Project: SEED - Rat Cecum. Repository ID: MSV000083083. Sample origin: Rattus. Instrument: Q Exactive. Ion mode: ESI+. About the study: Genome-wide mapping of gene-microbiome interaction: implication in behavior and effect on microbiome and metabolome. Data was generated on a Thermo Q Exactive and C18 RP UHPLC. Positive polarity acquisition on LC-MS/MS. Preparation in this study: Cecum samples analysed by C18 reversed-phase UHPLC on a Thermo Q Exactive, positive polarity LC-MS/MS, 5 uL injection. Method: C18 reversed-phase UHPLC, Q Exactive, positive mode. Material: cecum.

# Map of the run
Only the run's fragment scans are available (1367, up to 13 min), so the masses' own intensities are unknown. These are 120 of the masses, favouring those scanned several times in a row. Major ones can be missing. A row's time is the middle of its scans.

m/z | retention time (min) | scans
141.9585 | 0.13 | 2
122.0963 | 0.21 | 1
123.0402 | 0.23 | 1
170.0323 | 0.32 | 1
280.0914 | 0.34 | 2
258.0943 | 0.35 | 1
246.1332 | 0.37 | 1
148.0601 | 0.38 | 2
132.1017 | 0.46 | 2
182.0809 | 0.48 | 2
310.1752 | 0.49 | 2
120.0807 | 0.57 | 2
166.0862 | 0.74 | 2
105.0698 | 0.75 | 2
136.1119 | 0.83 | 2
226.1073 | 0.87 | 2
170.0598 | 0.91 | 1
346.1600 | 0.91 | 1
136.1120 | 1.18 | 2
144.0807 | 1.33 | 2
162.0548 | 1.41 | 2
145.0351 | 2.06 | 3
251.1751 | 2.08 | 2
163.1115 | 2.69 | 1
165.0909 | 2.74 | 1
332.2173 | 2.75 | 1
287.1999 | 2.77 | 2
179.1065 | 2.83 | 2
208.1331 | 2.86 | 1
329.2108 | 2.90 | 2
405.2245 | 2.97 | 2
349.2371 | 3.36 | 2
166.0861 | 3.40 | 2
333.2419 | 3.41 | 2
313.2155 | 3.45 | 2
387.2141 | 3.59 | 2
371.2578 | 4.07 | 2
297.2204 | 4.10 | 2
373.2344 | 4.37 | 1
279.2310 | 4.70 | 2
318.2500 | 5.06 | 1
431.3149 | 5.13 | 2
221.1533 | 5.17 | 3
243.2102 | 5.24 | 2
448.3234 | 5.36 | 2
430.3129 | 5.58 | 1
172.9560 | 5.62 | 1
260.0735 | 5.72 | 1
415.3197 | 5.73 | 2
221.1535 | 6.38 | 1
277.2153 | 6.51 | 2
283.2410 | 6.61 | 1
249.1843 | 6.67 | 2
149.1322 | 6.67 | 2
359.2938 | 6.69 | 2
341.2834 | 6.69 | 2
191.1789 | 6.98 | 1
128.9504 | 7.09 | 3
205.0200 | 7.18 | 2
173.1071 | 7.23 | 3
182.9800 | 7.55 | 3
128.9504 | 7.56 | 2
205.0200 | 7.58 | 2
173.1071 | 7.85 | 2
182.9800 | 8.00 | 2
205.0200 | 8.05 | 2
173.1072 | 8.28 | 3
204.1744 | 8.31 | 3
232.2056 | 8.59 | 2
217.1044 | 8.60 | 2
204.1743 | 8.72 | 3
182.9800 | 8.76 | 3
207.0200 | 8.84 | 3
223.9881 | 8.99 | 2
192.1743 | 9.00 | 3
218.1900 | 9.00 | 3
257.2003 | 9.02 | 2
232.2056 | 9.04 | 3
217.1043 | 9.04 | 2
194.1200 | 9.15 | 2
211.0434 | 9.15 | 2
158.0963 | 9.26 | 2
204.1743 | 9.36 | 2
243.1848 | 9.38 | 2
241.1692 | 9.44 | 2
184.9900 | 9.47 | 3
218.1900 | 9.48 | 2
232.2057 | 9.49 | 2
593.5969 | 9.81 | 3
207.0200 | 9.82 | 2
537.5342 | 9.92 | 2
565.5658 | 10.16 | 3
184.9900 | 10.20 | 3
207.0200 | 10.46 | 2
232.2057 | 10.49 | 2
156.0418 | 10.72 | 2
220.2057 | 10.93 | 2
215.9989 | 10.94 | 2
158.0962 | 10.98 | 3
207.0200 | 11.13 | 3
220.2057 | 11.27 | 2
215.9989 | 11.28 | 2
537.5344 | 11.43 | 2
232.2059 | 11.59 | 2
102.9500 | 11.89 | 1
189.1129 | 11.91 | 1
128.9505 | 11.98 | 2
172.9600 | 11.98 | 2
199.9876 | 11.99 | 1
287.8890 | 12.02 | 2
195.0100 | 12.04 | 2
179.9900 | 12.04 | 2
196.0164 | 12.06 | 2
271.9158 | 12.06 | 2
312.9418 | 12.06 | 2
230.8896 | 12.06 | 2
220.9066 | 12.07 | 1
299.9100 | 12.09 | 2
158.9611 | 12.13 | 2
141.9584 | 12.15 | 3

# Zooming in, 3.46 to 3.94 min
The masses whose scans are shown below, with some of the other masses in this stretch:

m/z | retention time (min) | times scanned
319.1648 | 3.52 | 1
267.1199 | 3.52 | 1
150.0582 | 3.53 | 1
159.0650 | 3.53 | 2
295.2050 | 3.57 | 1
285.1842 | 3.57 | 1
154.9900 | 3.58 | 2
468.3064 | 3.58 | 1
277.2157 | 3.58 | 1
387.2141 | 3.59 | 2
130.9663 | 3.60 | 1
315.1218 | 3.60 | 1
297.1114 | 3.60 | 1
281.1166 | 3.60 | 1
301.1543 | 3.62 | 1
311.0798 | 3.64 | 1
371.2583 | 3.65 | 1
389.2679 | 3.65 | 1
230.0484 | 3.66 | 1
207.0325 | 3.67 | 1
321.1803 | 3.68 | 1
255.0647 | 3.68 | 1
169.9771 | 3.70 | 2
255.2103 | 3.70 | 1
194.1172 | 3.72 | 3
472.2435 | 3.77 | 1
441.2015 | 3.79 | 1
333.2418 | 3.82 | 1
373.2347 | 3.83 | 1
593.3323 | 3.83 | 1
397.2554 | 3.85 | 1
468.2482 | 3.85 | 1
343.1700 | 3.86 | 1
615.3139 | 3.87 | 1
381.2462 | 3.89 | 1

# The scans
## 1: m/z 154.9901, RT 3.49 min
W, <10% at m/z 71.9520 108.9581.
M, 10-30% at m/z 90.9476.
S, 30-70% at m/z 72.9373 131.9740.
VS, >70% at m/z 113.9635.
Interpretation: Reads as inorganic or metal-containing ion.

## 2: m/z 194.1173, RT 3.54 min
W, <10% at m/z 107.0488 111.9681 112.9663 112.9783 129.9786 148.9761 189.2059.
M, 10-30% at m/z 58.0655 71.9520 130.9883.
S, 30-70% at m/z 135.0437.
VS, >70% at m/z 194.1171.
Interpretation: C11H16NO2+; most likely C11H16NO2 as [M]+. No structure assigned.
Peak assignments: m/z 194.1171 C11H16NO2+ (precursor); m/z 135.0437 C8H7O2+ loss of C3H9N; m/z 107.0488 C7H7O+ loss of C4H9NO; m/z 58.0655 C3H8N+
Chance of each structure for C11H16NO2 [M]+: 0.48 (4-carboxyphenyl)methyl-trimethylazanium, C[N+](C)(C)Cc1ccc(C(=O)O)cc1; 0.03 (3-carboxyphenyl)methyl-trimethylazanium, C[N+](C)(C)Cc1cccc(C(=O)O)c1; 0.49 none of these

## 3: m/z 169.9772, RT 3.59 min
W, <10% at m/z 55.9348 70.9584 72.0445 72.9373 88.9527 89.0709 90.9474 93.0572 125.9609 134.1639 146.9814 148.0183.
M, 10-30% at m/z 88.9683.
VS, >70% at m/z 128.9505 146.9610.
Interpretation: Reads as inorganic or metal-containing ion.

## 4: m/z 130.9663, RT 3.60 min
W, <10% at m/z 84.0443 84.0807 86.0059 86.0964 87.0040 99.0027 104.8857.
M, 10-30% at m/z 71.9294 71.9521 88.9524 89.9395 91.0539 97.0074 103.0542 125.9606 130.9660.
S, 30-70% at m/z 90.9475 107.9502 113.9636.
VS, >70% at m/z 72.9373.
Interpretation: Reads as inorganic or metal-containing ion.

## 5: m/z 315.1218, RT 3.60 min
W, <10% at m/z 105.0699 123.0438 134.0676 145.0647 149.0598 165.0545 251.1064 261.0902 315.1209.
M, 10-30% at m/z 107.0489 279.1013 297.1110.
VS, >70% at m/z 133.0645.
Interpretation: C18H19O5+; most likely C18H18O5 as [M+H]+. No structure assigned. Class: Furanoid lignans.
Peak assignments: m/z 315.1209 C18H19O5+ (precursor); m/z 297.1110 C18H17O4+ loss of H2O; m/z 279.1013 C18H15O3+ loss of 2 H2O; m/z 165.0545 C9H9O3+; m/z 149.0598 C9H9O2+; m/z 133.0645 C9H9O+; m/z 123.0438 C7H7O2+; m/z 107.0489 C7H7O+
Chance of each structure for C18H18O5 [M+H]+: 0.26 5-Hydroxyenterolactone, O=C1OCC(Cc2cccc(O)c2)C1Cc1cc(O)cc(O)c1; 0.10 4'-Hydroxyenterolactone, O=C1OCC(Cc2ccc(O)c(O)c2)C1Cc1cccc(O)c1; 0.08 4-Hydroxyenterolactone, O=C1OCC(Cc2cccc(O)c2)C1Cc1ccc(O)c(O)c1; 0.04 6'-Hydroxyenterolactone, O=C1OCC(Cc2cc(O)ccc2O)C1Cc1cccc(O)c1; 0.04 6-Hydroxyenterolactone, O=C1OCC(Cc2cccc(O)c2)C1Cc1cc(O)ccc1O; 0.48 none of these

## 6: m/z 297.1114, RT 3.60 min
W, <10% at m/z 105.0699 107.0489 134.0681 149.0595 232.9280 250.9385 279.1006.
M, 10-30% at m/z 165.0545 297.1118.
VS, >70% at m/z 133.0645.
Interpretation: Elutes with scan 5, and together they fit one molecule, C18H18O5, as [M+H]+ there and [M+H-H2O]+ here. The ion is then C18H17O4+.
Peak assignments: m/z 297.1118 C18H17O4+ (precursor); m/z 279.1006 C18H15O3+ loss of H2O; m/z 165.0545 C9H9O3+; m/z 149.0595 C9H9O2+; m/z 133.0645 C9H9O+
Chance of each structure for C18H18O5 [M+H-H2O]+: 0.24 4-Hydroxyenterolactone, O=C1OCC(Cc2cccc(O)c2)C1Cc1ccc(O)c(O)c1; 0.20 5-Hydroxyenterolactone, O=C1OCC(Cc2cccc(O)c2)C1Cc1cc(O)cc(O)c1; 0.09 6-Hydroxyenterolactone, O=C1OCC(Cc2cccc(O)c2)C1Cc1cc(O)ccc1O; 0.04 2-Hydroxyenterolactone, O=C1OCC(Cc2cccc(O)c2)C1Cc1cccc(O)c1O; 0.43 none of these

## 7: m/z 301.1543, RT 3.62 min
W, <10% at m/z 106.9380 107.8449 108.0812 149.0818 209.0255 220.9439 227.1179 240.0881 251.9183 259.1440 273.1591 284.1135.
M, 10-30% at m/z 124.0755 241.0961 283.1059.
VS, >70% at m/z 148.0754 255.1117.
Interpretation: Composition C17H21N2O3+; not identified further. A better scan would help confirm this.
Peak assignments: m/z 273.1591 C16H21N2O2+ loss of CO; m/z 259.1440 C15H19N2O2+ loss of C2H2O; m/z 255.1117 C15H15N2O2+ loss of C2H6O; m/z 241.0961 C14H13N2O2+ loss of C3H8O; m/z 227.1179 C14H15N2O+ loss of C3H6O2; m/z 148.0754 C9H10NO+; m/z 124.0755 C7H10NO+

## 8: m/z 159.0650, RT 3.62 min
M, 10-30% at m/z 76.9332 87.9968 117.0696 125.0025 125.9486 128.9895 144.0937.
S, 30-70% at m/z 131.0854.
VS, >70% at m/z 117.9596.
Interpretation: Tentative composition C7H11O4+. A better scan would help confirm this.

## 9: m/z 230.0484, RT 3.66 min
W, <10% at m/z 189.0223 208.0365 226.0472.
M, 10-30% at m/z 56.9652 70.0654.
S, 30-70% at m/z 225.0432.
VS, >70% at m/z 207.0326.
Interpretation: Reads as siloxane background ion.

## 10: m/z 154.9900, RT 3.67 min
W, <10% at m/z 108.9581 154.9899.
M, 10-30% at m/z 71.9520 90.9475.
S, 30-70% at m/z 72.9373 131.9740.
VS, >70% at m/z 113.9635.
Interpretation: Reads as inorganic or metal-containing ion.

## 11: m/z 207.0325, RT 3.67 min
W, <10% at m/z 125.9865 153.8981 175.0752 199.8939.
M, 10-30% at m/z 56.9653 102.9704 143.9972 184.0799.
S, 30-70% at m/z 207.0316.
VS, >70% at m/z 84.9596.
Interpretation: Reads as inorganic or metal-containing ion.

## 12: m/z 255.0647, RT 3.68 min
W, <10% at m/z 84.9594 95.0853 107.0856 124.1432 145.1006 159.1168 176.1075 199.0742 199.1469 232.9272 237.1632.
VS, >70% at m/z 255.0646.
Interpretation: Composition C15H11O4+; not identified further. A better scan would help confirm this.

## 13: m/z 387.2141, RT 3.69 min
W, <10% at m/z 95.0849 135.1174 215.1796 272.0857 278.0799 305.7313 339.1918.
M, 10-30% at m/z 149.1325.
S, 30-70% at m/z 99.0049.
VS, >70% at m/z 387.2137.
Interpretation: Tentative composition C21H32NaO5+.
Peak assignments: m/z 387.2137 C21H32NaO5+ (precursor); m/z 339.1918 C20H28NaO3+ loss of CH4O2; m/z 215.1796 C16H23+; m/z 149.1325 C11H17+; m/z 135.1174 C10H15+; m/z 99.0049 C2H4NaO3+; m/z 95.0849 C7H11+
Chance of each structure for C21H32O5 [M+Na]+: 0.06 Tetrahydrocortisone, CC12CCC(O)CC1CCC1C2C(=O)CC2(C)C1CCC2(O)C(=O)CO; 0.05 CC12CCC3C(CC(O)C4CC(OC(=O)CO)CCC43C)C1CCC2=O; 0.89 none of these

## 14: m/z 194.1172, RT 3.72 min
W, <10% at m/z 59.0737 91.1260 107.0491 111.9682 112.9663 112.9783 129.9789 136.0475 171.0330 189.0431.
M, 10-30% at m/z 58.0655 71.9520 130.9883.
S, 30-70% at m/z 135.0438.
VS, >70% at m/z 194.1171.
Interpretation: C11H16NO2+; most likely C11H16NO2 as [M]+. No structure assigned.
Peak assignments: m/z 194.1171 C11H16NO2+ (precursor); m/z 135.0438 C8H7O2+ loss of C3H9N; m/z 107.0491 C7H7O+ loss of C4H9NO; m/z 58.0655 C3H8N+
Chance of each structure for C11H16NO2 [M]+: 0.48 (4-carboxyphenyl)methyl-trimethylazanium, C[N+](C)(C)Cc1ccc(C(=O)O)cc1; 0.03 (3-carboxyphenyl)methyl-trimethylazanium, C[N+](C)(C)Cc1cccc(C(=O)O)c1; 0.49 none of these

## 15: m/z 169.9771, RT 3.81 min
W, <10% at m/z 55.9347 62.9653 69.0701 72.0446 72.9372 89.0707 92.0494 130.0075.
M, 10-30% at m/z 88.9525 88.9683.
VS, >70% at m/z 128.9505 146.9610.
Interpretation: Reads as inorganic or metal-containing ion.

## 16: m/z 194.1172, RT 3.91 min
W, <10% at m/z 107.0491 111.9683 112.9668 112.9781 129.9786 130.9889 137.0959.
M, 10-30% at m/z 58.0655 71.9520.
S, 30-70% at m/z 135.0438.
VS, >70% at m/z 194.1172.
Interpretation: C11H16NO2+; most likely C11H16NO2 as [M]+. No structure assigned.
Peak assignments: m/z 194.1172 C11H16NO2+ (precursor); m/z 135.0438 C8H7O2+ loss of C3H9N; m/z 58.0655 C3H8N+
Chance of each structure for C11H16NO2 [M]+: 0.48 (4-carboxyphenyl)methyl-trimethylazanium, C[N+](C)(C)Cc1ccc(C(=O)O)cc1; 0.03 (3-carboxyphenyl)methyl-trimethylazanium, C[N+](C)(C)Cc1cccc(C(=O)O)c1; 0.49 none of these

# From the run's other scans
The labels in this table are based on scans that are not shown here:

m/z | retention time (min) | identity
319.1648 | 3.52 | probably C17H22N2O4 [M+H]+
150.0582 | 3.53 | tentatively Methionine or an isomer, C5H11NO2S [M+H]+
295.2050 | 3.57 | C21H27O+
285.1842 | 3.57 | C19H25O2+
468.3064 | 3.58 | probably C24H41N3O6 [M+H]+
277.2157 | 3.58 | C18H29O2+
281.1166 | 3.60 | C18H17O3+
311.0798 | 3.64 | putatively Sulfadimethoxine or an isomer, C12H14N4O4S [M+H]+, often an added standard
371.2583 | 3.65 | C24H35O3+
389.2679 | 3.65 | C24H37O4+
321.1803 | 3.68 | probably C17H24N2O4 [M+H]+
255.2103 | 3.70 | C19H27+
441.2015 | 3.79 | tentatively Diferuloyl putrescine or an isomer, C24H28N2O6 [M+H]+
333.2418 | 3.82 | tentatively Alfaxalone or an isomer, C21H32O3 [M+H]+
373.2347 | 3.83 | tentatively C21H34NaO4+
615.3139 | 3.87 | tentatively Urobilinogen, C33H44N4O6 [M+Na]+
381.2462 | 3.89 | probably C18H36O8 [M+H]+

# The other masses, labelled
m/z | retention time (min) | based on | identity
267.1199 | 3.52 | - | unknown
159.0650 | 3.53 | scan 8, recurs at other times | tentatively C7H11O4+ (perhaps background, or a peak's tail)
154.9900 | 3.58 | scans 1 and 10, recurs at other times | probably an inorganic or metal-containing ion (perhaps background, or a peak's tail)
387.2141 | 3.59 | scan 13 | tentatively C21H32NaO5+
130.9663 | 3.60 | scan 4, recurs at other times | probably an inorganic or metal-containing ion (perhaps background, or a peak's tail)
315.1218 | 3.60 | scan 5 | probably C18H18O5 [M+H]+
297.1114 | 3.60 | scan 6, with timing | probably [M+H-H2O]+ of the molecule that gives 315.1218 (C18H18O5)
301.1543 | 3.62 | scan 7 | probably C17H21N2O3+
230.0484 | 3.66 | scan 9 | probably a siloxane background ion
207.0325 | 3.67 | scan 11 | probably an inorganic or metal-containing ion
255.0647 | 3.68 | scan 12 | probably C15H11O4+
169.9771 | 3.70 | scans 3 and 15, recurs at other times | probably an inorganic or metal-containing ion (perhaps background, or a peak's tail)
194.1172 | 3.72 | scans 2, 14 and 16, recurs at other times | probably C11H16NO2 [M]+ (perhaps background, or a peak's tail)
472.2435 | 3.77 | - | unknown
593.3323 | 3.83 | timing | probably [M+H]+ of the molecule that gives 615.3139 (tentatively Urobilinogen)
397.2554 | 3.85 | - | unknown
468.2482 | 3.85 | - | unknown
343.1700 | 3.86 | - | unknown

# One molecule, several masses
- At 3.60 min, 2 masses probably come from one molecule, C18H18O5: 315.1218 [M+H]+ and 297.1114 [M+H-H2O]+.
- At 3.87 min, 2 masses probably come from one molecule, tentatively Urobilinogen (C33H44N4O6): 615.3139 [M+Na]+ and 593.3323 [M+H]+.